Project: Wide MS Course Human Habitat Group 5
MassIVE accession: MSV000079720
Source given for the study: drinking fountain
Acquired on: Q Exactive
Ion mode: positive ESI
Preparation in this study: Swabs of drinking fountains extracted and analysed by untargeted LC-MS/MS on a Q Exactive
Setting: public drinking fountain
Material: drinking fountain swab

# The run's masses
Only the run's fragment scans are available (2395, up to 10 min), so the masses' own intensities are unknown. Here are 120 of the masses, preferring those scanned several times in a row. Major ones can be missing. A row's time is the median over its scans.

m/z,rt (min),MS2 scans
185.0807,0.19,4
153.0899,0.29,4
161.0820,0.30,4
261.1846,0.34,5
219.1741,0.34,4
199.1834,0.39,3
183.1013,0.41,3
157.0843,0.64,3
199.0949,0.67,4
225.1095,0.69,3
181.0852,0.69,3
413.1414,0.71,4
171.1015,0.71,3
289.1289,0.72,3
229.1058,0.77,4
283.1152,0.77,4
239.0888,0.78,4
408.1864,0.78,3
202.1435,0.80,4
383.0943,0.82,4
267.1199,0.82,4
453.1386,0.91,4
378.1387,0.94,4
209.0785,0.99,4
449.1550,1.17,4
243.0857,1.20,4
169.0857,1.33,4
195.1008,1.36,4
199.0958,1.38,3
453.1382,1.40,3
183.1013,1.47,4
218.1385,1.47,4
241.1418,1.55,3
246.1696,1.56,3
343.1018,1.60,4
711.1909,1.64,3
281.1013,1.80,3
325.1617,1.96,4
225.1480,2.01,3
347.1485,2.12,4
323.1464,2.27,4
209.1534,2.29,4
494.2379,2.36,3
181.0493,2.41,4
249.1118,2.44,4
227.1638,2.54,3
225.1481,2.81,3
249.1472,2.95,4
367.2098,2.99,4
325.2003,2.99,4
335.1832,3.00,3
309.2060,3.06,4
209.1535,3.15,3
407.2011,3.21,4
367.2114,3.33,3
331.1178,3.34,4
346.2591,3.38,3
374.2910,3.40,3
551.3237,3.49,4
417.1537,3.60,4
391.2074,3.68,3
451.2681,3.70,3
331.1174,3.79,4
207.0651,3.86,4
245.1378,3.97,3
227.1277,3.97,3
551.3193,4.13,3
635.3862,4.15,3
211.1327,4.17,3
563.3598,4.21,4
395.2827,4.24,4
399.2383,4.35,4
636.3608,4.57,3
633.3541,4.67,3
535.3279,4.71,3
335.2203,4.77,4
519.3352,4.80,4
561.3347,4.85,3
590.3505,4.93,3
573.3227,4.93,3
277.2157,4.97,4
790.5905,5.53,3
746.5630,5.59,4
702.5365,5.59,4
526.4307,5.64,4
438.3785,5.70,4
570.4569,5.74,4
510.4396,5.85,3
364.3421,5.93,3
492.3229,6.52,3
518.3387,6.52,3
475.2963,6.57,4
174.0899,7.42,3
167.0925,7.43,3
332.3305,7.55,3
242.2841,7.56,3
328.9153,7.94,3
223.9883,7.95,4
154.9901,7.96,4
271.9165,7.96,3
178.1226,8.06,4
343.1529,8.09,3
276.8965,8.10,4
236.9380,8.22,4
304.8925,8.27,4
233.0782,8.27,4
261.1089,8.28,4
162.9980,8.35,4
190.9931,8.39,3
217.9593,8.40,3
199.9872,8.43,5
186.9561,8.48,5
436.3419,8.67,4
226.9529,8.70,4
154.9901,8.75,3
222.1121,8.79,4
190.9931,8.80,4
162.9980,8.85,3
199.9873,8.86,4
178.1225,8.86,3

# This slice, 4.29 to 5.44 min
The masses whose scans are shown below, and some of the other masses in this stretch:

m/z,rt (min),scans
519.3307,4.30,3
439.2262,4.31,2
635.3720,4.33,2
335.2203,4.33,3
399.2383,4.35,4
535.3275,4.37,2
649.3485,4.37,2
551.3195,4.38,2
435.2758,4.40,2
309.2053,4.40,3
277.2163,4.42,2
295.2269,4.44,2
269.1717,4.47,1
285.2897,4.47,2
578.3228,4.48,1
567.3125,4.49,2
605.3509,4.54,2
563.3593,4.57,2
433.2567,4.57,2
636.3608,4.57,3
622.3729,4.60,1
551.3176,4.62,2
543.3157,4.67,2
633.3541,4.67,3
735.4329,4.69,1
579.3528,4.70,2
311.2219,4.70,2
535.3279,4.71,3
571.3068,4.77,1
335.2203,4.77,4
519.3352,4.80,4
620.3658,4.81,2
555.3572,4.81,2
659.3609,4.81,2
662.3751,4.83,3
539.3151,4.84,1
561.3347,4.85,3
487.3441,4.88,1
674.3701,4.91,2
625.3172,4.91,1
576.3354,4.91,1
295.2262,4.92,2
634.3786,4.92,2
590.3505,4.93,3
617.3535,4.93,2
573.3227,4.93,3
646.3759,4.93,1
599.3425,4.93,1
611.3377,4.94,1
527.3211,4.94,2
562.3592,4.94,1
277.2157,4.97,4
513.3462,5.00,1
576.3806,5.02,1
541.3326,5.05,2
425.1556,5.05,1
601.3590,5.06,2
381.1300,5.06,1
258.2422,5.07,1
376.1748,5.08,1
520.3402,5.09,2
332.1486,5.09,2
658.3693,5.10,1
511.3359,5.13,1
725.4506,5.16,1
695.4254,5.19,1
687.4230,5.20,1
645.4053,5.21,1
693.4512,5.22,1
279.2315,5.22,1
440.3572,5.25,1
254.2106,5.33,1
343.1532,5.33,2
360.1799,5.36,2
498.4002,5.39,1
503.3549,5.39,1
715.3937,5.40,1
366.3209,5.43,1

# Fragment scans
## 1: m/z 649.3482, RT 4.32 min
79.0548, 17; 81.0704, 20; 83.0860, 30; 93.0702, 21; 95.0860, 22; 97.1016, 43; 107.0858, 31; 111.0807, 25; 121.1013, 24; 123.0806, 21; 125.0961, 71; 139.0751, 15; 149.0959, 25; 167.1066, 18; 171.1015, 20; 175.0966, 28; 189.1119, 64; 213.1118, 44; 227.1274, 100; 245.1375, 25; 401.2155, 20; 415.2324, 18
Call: Candidate ion formulas, none certain: C35H54O9P+ 0.16. Small ions: 111.0807 C7H11O+, 107.0858 C8H11+, 97.1016 C7H13+, 95.0860 C7H11+, 93.0702 C7H9+, 83.0860 C6H11+, 81.0704 C6H9+, 79.0548 C6H7+.

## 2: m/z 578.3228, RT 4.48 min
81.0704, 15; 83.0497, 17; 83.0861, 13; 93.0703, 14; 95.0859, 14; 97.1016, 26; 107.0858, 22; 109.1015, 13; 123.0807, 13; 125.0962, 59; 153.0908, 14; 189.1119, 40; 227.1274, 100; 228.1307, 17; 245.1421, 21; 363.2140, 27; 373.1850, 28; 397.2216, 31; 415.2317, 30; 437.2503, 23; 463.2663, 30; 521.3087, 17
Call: Small ions: 109.1015 C8H13+, 107.0858 C8H11+, 97.1016 C7H13+, 95.0859 C7H11+, 93.0703 C7H9+, 83.0861 C6H11+, 83.0497 C5H7O+, 81.0704 C6H9+.

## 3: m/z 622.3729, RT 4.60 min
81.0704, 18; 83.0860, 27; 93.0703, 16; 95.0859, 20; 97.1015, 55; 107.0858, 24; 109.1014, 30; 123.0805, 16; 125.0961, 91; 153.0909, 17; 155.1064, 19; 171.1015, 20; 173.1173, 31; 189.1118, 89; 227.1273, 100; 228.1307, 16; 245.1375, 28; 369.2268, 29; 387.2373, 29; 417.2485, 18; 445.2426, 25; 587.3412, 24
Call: Small ions: 173.1173 C9H17O3+, 109.1014 C8H13+, 107.0858 C8H11+, 97.1015 C7H13+, 95.0859 C7H11+, 93.0703 C7H9+, 83.0860 C6H11+, 81.0704 C6H9+.

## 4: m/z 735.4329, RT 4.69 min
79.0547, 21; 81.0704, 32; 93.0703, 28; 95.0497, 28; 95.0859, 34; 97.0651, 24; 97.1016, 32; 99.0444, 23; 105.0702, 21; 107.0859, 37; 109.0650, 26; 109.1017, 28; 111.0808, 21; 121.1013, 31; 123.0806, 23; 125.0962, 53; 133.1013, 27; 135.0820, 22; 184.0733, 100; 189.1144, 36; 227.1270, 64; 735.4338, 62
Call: Small ions: 111.0808 C7H11O+, 109.1017 C8H13+, 109.0650 C7H9O+, 107.0859 C8H11+, 105.0702 C8H9+, 99.0444 C5H7O2+, 97.1016 C7H13+, 97.0651 C6H9O+, 95.0859 C7H11+, 95.0497 C6H7O+, 93.0703 C7H9+, 81.0704 C6H9+, 79.0547 C6H7+.

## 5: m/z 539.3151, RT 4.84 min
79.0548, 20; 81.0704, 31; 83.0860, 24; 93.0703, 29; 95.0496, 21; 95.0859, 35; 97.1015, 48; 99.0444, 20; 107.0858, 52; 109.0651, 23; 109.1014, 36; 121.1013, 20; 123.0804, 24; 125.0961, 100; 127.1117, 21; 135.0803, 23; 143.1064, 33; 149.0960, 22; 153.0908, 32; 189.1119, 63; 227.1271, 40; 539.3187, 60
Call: Candidate ion formulas, none certain: C36H43O4+ 0.61. Under C36H43O4+: fragment formulas: 227.1271 C12H19O4+, 189.1119 C9H17O4+, 143.1064 C8H15O2+, 127.1117 C8H15O+, 109.1014 C8H13+, 109.0651 C7H9O+, 107.0858 C8H11+, 99.0444 C5H7O2+, 97.1015 C7H13+, 95.0859 C7H11+, 95.0496 C6H7O+, 93.0703 C7H9+, 83.0860 C6H11+, 81.0704 C6H9+, 79.0548 C6H7+.

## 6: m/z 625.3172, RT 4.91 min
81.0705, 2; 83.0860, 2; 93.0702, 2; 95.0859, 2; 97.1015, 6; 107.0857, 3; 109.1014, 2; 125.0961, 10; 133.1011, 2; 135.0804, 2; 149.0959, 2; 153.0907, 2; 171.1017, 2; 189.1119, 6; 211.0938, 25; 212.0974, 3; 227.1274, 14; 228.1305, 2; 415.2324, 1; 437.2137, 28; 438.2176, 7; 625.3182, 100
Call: Tentative composition C30H50NaO12+.
Annotated peaks: 81.0705 C6H9+; 83.0860 C6H11+; 93.0702 C7H9+; 95.0859 C7H11+; 97.1015 C7H13+; 107.0857 C8H11+; 109.1014 C8H13+; 171.1017 C9H15O3+; 189.1119 C9H17O4+; 211.0938 C9H16NaO4+; 227.1274 C12H19O4+; 415.2324 C21H35O8+; 437.2137 C21H34NaO8+; 625.3182 precursor

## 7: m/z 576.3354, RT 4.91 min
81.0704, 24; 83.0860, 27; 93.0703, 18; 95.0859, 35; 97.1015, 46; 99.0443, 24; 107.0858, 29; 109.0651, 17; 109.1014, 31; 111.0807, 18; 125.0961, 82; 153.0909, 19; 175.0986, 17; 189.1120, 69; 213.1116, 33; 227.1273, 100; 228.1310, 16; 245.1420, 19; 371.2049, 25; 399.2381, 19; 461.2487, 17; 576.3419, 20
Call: Candidate ion formulas, none certain: C28H50NO11+ 0.25; C32H50NO6S+ 0.10. Small ions: 111.0807 C7H11O+, 109.1014 C8H13+, 109.0651 C7H9O+, 107.0858 C8H11+, 99.0443 C5H7O2+, 97.1015 C7H13+, 95.0859 C7H11+, 93.0703 C7H9+, 83.0860 C6H11+, 81.0704 C6H9+.

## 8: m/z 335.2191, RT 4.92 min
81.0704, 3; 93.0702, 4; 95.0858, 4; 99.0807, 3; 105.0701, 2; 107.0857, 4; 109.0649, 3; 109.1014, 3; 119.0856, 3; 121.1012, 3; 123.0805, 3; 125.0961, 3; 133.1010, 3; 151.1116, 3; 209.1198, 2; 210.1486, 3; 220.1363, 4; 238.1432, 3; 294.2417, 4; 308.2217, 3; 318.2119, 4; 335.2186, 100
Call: C18H32NaO4+; most likely C18H32O4 as [M+Na]+. No structure assigned.
Annotated peaks: 81.0704 C6H9+; 93.0702 C7H9+; 95.0858 C7H11+; 99.0807 C6H11O+; 105.0701 C8H9+; 107.0857 C8H11+; 109.0649 C7H9O+; 109.1014 C8H13+; 119.0856 C9H11+; 151.1116 C10H15O+; 335.2186 precursor

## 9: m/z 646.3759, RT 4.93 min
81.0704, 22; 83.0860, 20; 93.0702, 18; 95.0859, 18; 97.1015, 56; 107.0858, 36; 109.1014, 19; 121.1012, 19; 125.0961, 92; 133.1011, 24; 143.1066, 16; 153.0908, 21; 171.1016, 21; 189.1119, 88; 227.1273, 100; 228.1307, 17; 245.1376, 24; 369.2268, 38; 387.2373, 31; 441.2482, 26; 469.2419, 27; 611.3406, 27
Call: Candidate ion formulas, none certain: C32H56NO12+ 0.13; C36H56NO7S+ 0.08. Neutral losses: H2O + NH3 to 611.3406. Small ions: 171.1016 C9H15O3+, 143.1066 C8H15O2+, 109.1014 C8H13+, 107.0858 C8H11+, 97.1015 C7H13+, 95.0859 C7H11+, 93.0702 C7H9+, 83.0860 C6H11+, 81.0704 C6H9+.

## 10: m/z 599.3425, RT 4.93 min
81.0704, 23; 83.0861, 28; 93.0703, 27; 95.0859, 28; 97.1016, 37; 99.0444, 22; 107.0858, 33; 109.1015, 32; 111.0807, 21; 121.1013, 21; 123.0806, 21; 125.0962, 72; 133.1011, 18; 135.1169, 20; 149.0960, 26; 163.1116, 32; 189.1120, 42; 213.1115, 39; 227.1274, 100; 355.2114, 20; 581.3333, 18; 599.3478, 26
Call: Candidate ion formulas, none certain: C31H51O11+ 0.84. If right, neutral C31H50O11, [M+H]+. Under C31H51O11+: assigned ions: 581.3333 C31H49O10+, 355.2114 C19H31O6+, 227.1274 C12H19O4+, 213.1115 C11H17O4+, 189.1120 C9H17O4+, 163.1116 C11H15O+, 135.1169 C10H15+, 111.0807 C7H11O+, 109.1015 C8H13+, 107.0858 C8H11+, 99.0444 C5H7O2+, 97.1016 C7H13+, 95.0859 C7H11+, 93.0703 C7H9+, 83.0861 C6H11+, 81.0704 C6H9+. Neutral losses: H2O to 581.3333.

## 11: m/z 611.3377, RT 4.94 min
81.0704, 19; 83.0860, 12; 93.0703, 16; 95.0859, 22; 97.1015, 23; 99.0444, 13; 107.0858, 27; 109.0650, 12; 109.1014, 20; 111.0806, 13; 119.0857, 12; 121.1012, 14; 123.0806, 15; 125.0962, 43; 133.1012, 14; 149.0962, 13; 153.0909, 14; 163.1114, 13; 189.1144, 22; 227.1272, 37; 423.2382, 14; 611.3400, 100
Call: Tentative composition C30H52NaO11+.
Annotated peaks: 81.0704 C6H9+; 83.0860 C6H11+; 93.0703 C7H9+; 95.0859 C7H11+; 97.1015 C7H13+; 99.0444 C5H7O2+; 107.0858 C8H11+; 109.0650 C7H9O+; 109.1014 C8H13+; 111.0806 C7H11O+; 119.0857 C9H11+; 163.1114 C11H15O+; 227.1272 C12H19O4+; 423.2382 C23H35O7+; 611.3400 precursor

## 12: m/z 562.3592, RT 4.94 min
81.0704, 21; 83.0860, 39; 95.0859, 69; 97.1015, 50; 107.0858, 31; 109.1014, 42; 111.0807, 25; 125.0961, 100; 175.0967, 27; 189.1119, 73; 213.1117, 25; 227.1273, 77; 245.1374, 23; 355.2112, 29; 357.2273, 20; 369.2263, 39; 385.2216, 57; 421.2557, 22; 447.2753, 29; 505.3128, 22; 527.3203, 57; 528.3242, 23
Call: Tentative composition C28H52NO10+.
Annotated peaks: 81.0704 C6H9+; 83.0860 C6H11+; 95.0859 C7H11+; 97.1015 C7H13+; 107.0858 C8H11+; 109.1014 C8H13+; 111.0807 C7H11O+; 175.0967 C8H15O4+; 189.1119 C9H17O4+; 213.1117 C11H17O4+; 227.1273 C12H19O4+; 245.1374 C12H21O5+; 355.2112 C19H31O6+; 357.2273 C19H33O6+; 369.2263 C20H33O6+; 385.2216 C20H33O7+; 447.2753 C26H39O6+; 527.3203 C28H47O9+

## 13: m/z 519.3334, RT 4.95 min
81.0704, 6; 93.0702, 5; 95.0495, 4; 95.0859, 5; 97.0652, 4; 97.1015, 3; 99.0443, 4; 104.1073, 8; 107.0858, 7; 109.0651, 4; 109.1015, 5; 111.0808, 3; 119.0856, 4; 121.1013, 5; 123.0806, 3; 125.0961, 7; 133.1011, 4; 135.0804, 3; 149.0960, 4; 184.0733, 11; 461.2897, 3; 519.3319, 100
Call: Small ions: 119.0856 C9H11+, 111.0808 C7H11O+, 109.1015 C8H13+, 109.0651 C7H9O+, 107.0858 C8H11+, 104.1073 C5H14NO+, 99.0443 C5H7O2+, 97.1015 C7H13+, 97.0652 C6H9O+, 95.0859 C7H11+, 95.0495 C6H7O+, 93.0702 C7H9+, 81.0704 C6H9+.

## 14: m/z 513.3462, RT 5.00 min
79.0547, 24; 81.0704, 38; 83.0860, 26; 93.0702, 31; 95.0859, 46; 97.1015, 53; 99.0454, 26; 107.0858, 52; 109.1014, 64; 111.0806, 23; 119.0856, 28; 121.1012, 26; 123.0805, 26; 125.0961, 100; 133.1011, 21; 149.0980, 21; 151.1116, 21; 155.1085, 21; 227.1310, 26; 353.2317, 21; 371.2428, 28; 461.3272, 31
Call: Small ions: 151.1116 C10H15O+, 119.0856 C9H11+, 111.0806 C7H11O+, 109.1014 C8H13+, 107.0858 C8H11+, 97.1015 C7H13+, 95.0859 C7H11+, 93.0702 C7H9+, 83.0860 C6H11+, 81.0704 C6H9+, 79.0547 C6H7+.

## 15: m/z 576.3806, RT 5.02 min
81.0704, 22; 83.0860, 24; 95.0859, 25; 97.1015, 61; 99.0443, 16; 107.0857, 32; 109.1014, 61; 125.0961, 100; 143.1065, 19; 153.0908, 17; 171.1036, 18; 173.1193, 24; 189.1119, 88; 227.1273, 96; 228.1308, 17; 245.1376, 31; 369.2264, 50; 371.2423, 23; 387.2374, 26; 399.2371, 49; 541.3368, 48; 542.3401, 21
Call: Small ions: 109.1014 C8H13+, 107.0857 C8H11+, 99.0443 C5H7O2+, 97.1015 C7H13+, 95.0859 C7H11+, 83.0860 C6H11+, 81.0704 C6H9+.

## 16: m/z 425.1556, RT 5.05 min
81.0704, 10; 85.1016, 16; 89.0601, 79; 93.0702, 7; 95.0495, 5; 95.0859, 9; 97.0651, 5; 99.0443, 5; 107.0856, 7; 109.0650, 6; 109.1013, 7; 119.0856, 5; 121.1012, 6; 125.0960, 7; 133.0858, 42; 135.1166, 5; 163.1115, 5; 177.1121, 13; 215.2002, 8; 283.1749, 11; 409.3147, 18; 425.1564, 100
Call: Candidate ion formulas, none certain: C17H30O10P+ 0.20. Small ions: 135.1166 C10H15+, 119.0856 C9H11+, 109.1013 C8H13+, 109.0650 C7H9O+, 107.0856 C8H11+, 99.0443 C5H7O2+, 97.0651 C6H9O+, 95.0859 C7H11+, 95.0495 C6H7O+, 93.0702 C7H9+, 89.0601 C4H9O2+, 85.1016 C6H13+, 81.0704 C6H9+.

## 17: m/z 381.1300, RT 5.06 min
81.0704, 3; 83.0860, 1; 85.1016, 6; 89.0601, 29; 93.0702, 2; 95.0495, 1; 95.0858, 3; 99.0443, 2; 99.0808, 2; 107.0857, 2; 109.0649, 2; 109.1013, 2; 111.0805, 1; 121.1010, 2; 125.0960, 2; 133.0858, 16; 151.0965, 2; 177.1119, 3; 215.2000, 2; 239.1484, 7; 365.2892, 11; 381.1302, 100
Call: [M+Na]+ of C20H22O6, probably Triethylene glycol dibenzoate, O=C(OCCOCCOCCOC(=O)c1ccccc1)c1ccccc1. This ion alone may not settle the call.
Annotated peaks: 81.0704 C6H9+; 83.0860 C6H11+; 85.1016 C6H13+; 89.0601 C4H9O2+; 93.0702 C7H9+; 95.0495 C6H7O+; 95.0858 C7H11+; 99.0443 C5H7O2+; 99.0808 C6H11O+; 107.0857 C8H11+; 109.0649 C7H9O+; 109.1013 C8H13+; 111.0805 C7H11O+; 151.0965 C6H15O4+; 177.1119 C8H17O4+; 381.1302 precursor

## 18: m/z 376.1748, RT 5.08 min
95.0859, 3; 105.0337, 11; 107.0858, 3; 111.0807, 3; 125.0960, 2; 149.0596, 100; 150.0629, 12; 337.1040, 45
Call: Comes out with scan 17, and together they fit one molecule, C20H22O6, as [M+Na]+ there and [M+NH4]+ here. [M+NH4]+ of C20H22O6, probably Triethylene glycol dibenzoate, O=C(OCCOCCOCCOC(=O)c1ccccc1)c1ccccc1. Class: Benzene and substituted derivatives.
Annotated peaks: 105.0337 C7H5O+ benzoyl; 149.0596 C9H9O2+
Possible structures for C20H22O6 [M+NH4]+ (probability): 89% Triethylene glycol dibenzoate, O=C(OCCOCCOCCOC(=O)c1ccccc1)c1ccccc1; 11% other

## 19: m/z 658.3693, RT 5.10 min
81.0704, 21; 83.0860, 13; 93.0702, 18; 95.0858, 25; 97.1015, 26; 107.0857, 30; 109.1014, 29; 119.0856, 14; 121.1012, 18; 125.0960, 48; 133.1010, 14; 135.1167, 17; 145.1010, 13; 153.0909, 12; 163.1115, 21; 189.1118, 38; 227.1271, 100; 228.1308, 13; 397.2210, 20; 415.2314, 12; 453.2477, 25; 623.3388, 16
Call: Candidate ion formulas, none certain: C35H52N3O9+ 0.09. Small ions: 145.1010 C11H13+, 135.1167 C10H15+, 119.0856 C9H11+, 109.1014 C8H13+, 107.0857 C8H11+, 97.1015 C7H13+, 95.0858 C7H11+, 93.0702 C7H9+, 83.0860 C6H11+, 81.0704 C6H9+.

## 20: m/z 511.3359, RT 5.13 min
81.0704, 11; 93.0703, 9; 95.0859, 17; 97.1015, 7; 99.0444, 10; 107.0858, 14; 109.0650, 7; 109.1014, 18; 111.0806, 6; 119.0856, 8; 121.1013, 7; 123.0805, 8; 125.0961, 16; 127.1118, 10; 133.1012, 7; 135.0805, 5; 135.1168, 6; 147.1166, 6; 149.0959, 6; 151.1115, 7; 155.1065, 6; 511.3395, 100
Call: Tentative composition C30H48NaO5+.
Annotated peaks: 81.0704 C6H9+; 93.0703 C7H9+; 95.0859 C7H11+; 97.1015 C7H13+; 99.0444 C5H7O2+; 107.0858 C8H11+; 109.0650 C7H9O+; 109.1014 C8H13+; 111.0806 C7H11O+; 119.0856 C9H11+; 127.1118 C8H15O+; 135.1168 C10H15+; 147.1166 C11H15+; 151.1115 C10H15O+; 155.1065 C9H15O2+; 511.3395 precursor

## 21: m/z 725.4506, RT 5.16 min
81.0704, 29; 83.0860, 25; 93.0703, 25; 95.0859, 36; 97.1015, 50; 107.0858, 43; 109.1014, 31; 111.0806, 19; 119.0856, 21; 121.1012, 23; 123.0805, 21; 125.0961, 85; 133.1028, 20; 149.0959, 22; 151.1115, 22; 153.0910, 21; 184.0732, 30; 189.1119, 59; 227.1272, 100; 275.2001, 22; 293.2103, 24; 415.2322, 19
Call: Small ions: 119.0856 C9H11+, 111.0806 C7H11O+, 109.1014 C8H13+, 107.0858 C8H11+, 97.1015 C7H13+, 95.0859 C7H11+, 93.0703 C7H9+, 83.0860 C6H11+, 81.0704 C6H9+.

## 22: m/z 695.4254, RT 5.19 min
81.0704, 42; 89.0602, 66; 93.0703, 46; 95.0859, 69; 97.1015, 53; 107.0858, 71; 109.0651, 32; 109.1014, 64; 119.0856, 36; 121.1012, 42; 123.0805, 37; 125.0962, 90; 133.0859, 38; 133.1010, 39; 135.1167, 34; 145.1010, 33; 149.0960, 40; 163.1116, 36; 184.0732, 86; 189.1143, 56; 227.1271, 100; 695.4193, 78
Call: Small ions: 145.1010 C11H13+, 135.1167 C10H15+, 119.0856 C9H11+, 109.1014 C8H13+, 109.0651 C7H9O+, 107.0858 C8H11+, 97.1015 C7H13+, 95.0859 C7H11+, 93.0703 C7H9+, 89.0602 C4H9O2+, 81.0704 C6H9+.

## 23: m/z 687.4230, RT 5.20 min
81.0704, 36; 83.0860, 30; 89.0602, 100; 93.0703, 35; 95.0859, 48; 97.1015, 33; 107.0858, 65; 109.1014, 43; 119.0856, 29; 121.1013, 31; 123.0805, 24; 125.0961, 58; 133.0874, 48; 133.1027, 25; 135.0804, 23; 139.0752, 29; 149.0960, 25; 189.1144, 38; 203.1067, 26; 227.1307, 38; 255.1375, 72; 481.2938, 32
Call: Small ions: 119.0856 C9H11+, 109.1014 C8H13+, 107.0858 C8H11+, 97.1015 C7H13+, 95.0859 C7H11+, 93.0703 C7H9+, 89.0602 C4H9O2+, 83.0860 C6H11+, 81.0704 C6H9+.

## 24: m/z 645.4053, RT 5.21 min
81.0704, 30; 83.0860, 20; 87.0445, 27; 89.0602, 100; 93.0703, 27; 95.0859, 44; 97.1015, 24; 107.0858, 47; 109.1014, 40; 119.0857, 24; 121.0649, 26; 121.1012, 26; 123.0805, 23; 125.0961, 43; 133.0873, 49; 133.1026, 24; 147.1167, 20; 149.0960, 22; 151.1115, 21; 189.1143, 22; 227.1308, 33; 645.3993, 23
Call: Small ions: 147.1167 C11H15+, 121.0649 C8H9O+, 119.0857 C9H11+, 109.1014 C8H13+, 107.0858 C8H11+, 97.1015 C7H13+, 95.0859 C7H11+, 93.0703 C7H9+, 89.0602 C4H9O2+, 87.0445 C4H7O2+, 83.0860 C6H11+, 81.0704 C6H9+.

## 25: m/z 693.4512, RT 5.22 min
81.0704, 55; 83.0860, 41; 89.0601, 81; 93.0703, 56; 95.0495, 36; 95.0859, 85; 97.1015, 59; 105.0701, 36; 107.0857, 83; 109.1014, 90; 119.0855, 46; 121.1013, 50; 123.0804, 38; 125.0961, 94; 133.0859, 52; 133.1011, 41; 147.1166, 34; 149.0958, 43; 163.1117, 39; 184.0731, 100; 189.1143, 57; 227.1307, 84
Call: Small ions: 163.1117 C11H15O+, 147.1166 C11H15+, 119.0855 C9H11+, 109.1014 C8H13+, 107.0857 C8H11+, 105.0701 C8H9+, 97.1015 C7H13+, 95.0859 C7H11+, 95.0495 C6H7O+, 93.0703 C7H9+, 89.0601 C4H9O2+, 83.0860 C6H11+, 81.0704 C6H9+.

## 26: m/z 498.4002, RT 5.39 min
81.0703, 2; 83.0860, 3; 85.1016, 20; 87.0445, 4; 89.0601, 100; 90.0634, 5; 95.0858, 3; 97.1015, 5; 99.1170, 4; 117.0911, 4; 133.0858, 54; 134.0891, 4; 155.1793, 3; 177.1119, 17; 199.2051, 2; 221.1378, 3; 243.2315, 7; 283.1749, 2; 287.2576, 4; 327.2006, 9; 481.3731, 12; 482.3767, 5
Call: Tentatively CCCCCCCCCCCOCCOCCOCCOCCOCCOCCOCCO or a related isomer (C25H52O8, [M+NH4]+). Class: Organooxygen compounds.
Annotated peaks: 85.1016 C6H13+; 87.0445 C4H7O2+; 89.0601 C4H9O2+; 97.1015 C7H13+; 117.0911 C6H13O2+; 177.1119 C8H17O4+; 243.2315 C15H31O2+; 327.2006 C14H31O8+; 481.3731 C25H53O8+

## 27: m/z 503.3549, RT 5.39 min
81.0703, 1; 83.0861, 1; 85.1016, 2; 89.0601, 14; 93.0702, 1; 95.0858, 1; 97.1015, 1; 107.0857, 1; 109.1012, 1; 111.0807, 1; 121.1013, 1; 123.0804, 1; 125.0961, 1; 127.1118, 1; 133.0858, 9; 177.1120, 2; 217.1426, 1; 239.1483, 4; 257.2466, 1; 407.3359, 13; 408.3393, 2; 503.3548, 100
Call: Comes out with scan 26, and the two masses fit one molecule, C25H52O8, as [M+NH4]+ there and [M+Na]+ here. That would make the ion C25H52NaO8+.
Annotated peaks: 81.0703 C6H9+; 83.0861 C6H11+; 85.1016 C6H13+; 89.0601 C4H9O2+; 93.0702 C7H9+; 95.0858 C7H11+; 97.1015 C7H13+; 107.0857 C8H11+; 109.1012 C8H13+; 127.1118 C8H15O+; 177.1120 C8H17O4+; 217.1426 C11H21O4+; 239.1483 C10H23O6+; 257.2466 C16H33O2+; 407.3359 C22H47O6+; 503.3548 precursor

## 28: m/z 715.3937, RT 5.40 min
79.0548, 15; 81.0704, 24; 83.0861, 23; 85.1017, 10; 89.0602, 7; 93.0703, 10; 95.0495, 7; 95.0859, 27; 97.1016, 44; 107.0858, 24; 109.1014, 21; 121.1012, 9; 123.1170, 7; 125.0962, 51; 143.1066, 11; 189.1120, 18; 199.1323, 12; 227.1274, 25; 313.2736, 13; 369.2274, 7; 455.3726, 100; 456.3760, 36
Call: Small ions: 143.1066 C8H15O2+, 123.1170 C9H15+, 109.1014 C8H13+, 107.0858 C8H11+, 97.1016 C7H13+, 95.0859 C7H11+, 95.0495 C6H7O+, 93.0703 C7H9+, 89.0602 C4H9O2+, 85.1017 C6H13+, 83.0861 C6H11+, 81.0704 C6H9+, 79.0548 C6H7+.

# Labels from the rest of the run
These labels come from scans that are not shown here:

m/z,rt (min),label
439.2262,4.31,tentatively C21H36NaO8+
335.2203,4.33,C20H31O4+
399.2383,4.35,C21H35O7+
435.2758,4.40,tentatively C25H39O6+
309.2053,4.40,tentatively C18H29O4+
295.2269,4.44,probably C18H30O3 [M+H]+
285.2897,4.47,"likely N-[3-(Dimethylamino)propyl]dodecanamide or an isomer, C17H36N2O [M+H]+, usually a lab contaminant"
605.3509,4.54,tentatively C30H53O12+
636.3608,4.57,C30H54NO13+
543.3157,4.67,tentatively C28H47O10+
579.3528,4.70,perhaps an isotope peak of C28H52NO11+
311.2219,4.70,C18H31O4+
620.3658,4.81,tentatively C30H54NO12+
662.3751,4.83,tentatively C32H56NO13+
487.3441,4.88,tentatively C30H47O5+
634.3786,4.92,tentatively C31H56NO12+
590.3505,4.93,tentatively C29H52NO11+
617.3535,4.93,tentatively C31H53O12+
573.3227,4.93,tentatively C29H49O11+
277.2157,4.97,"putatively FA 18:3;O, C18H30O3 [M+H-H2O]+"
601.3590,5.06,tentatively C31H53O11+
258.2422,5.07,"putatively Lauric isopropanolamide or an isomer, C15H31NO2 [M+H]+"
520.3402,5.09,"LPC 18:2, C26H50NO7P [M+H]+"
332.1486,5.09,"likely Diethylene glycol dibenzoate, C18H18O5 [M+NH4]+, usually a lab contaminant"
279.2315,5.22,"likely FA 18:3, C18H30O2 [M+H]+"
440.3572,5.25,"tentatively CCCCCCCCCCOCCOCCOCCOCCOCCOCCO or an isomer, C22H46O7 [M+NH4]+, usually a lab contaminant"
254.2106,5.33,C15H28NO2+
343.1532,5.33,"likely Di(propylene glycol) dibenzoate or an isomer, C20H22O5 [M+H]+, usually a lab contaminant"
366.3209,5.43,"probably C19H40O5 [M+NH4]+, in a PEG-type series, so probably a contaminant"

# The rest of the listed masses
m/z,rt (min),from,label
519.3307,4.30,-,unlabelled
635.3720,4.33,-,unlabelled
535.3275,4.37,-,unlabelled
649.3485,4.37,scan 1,unlabelled
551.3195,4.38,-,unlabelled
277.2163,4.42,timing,probably [M+H-H2O]+ of the molecule that gives 295.2269 (C18H30O3)
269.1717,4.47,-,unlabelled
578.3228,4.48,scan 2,unlabelled
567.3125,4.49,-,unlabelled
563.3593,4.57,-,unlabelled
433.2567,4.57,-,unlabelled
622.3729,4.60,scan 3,unlabelled
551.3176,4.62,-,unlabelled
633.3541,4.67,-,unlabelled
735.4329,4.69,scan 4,unlabelled
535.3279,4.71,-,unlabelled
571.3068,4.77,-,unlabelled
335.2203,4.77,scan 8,probably C18H32O4 [M+Na]+
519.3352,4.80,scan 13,unlabelled
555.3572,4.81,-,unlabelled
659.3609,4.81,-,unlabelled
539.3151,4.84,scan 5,unlabelled
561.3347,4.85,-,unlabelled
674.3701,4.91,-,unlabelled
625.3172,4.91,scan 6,tentatively C30H50NaO12+
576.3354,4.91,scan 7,unlabelled
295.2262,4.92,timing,probably [M+H]+ of the molecule that gives 277.2157 (putatively FA 18:3;O)
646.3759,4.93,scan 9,unlabelled
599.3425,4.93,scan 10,unlabelled
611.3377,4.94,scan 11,tentatively C30H52NaO11+
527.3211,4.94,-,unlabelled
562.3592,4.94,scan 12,tentatively C28H52NO10+
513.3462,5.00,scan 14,unlabelled
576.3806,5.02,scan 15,unlabelled
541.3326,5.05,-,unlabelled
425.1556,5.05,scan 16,unlabelled
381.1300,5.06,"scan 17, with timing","probably [M+Na]+ of the molecule that gives 376.1748 (likely Triethylene glycol dibenzoate), usually a lab contaminant"
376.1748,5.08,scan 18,"likely Triethylene glycol dibenzoate, C20H22O6 [M+NH4]+, usually a lab contaminant"
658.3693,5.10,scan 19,unlabelled
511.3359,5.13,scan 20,tentatively C30H48NaO5+
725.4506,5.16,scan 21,unlabelled
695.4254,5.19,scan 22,unlabelled
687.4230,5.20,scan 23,unlabelled
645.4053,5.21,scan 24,unlabelled
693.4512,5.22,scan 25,unlabelled
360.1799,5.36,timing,"probably [M+NH4]+ of the molecule that gives 343.1532 (likely Di(propylene glycol) dibenzoate or an isomer), usually a lab contaminant"
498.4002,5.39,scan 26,"tentatively CCCCCCCCCCCOCCOCCOCCOCCOCCOCCOCCO or an isomer, C25H52O8 [M+NH4]+, usually a lab contaminant"
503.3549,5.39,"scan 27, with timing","probably [M+Na]+ of the molecule that gives 498.4002 (tentatively CCCCCCCCCCCOCCOCCOCCOCCOCCOCCOCCO or an isomer), usually a lab contaminant"
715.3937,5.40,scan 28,unlabelled

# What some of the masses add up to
- At 4.44 min, 2 masses probably come from one molecule, C18H30O3: 295.2269 [M+H]+ and 277.2163 [M+H-H2O]+.
- At 4.97 min, 2 masses probably come from one molecule, putatively FA 18:3;O (C18H30O3): 277.2157 [M+H-H2O]+ and 295.2262 [M+H]+.
- At 5.08 min, 2 masses probably come from one molecule, likely Triethylene glycol dibenzoate (C20H22O6), usually a lab contaminant: 376.1748 [M+NH4]+ and 381.1300 [M+Na]+.
- At 5.33 min, 2 masses probably come from one molecule, likely Di(propylene glycol) dibenzoate or an isomer (C20H22O5), usually a lab contaminant: 343.1532 [M+H]+ and 360.1799 [M+NH4]+.
- At 5.39 min, 2 masses probably come from one molecule, tentatively CCCCCCCCCCCOCCOCCOCCOCCOCCOCCOCCO or an isomer (C25H52O8), usually a lab contaminant: 498.4002 [M+NH4]+ and 503.3549 [M+Na]+.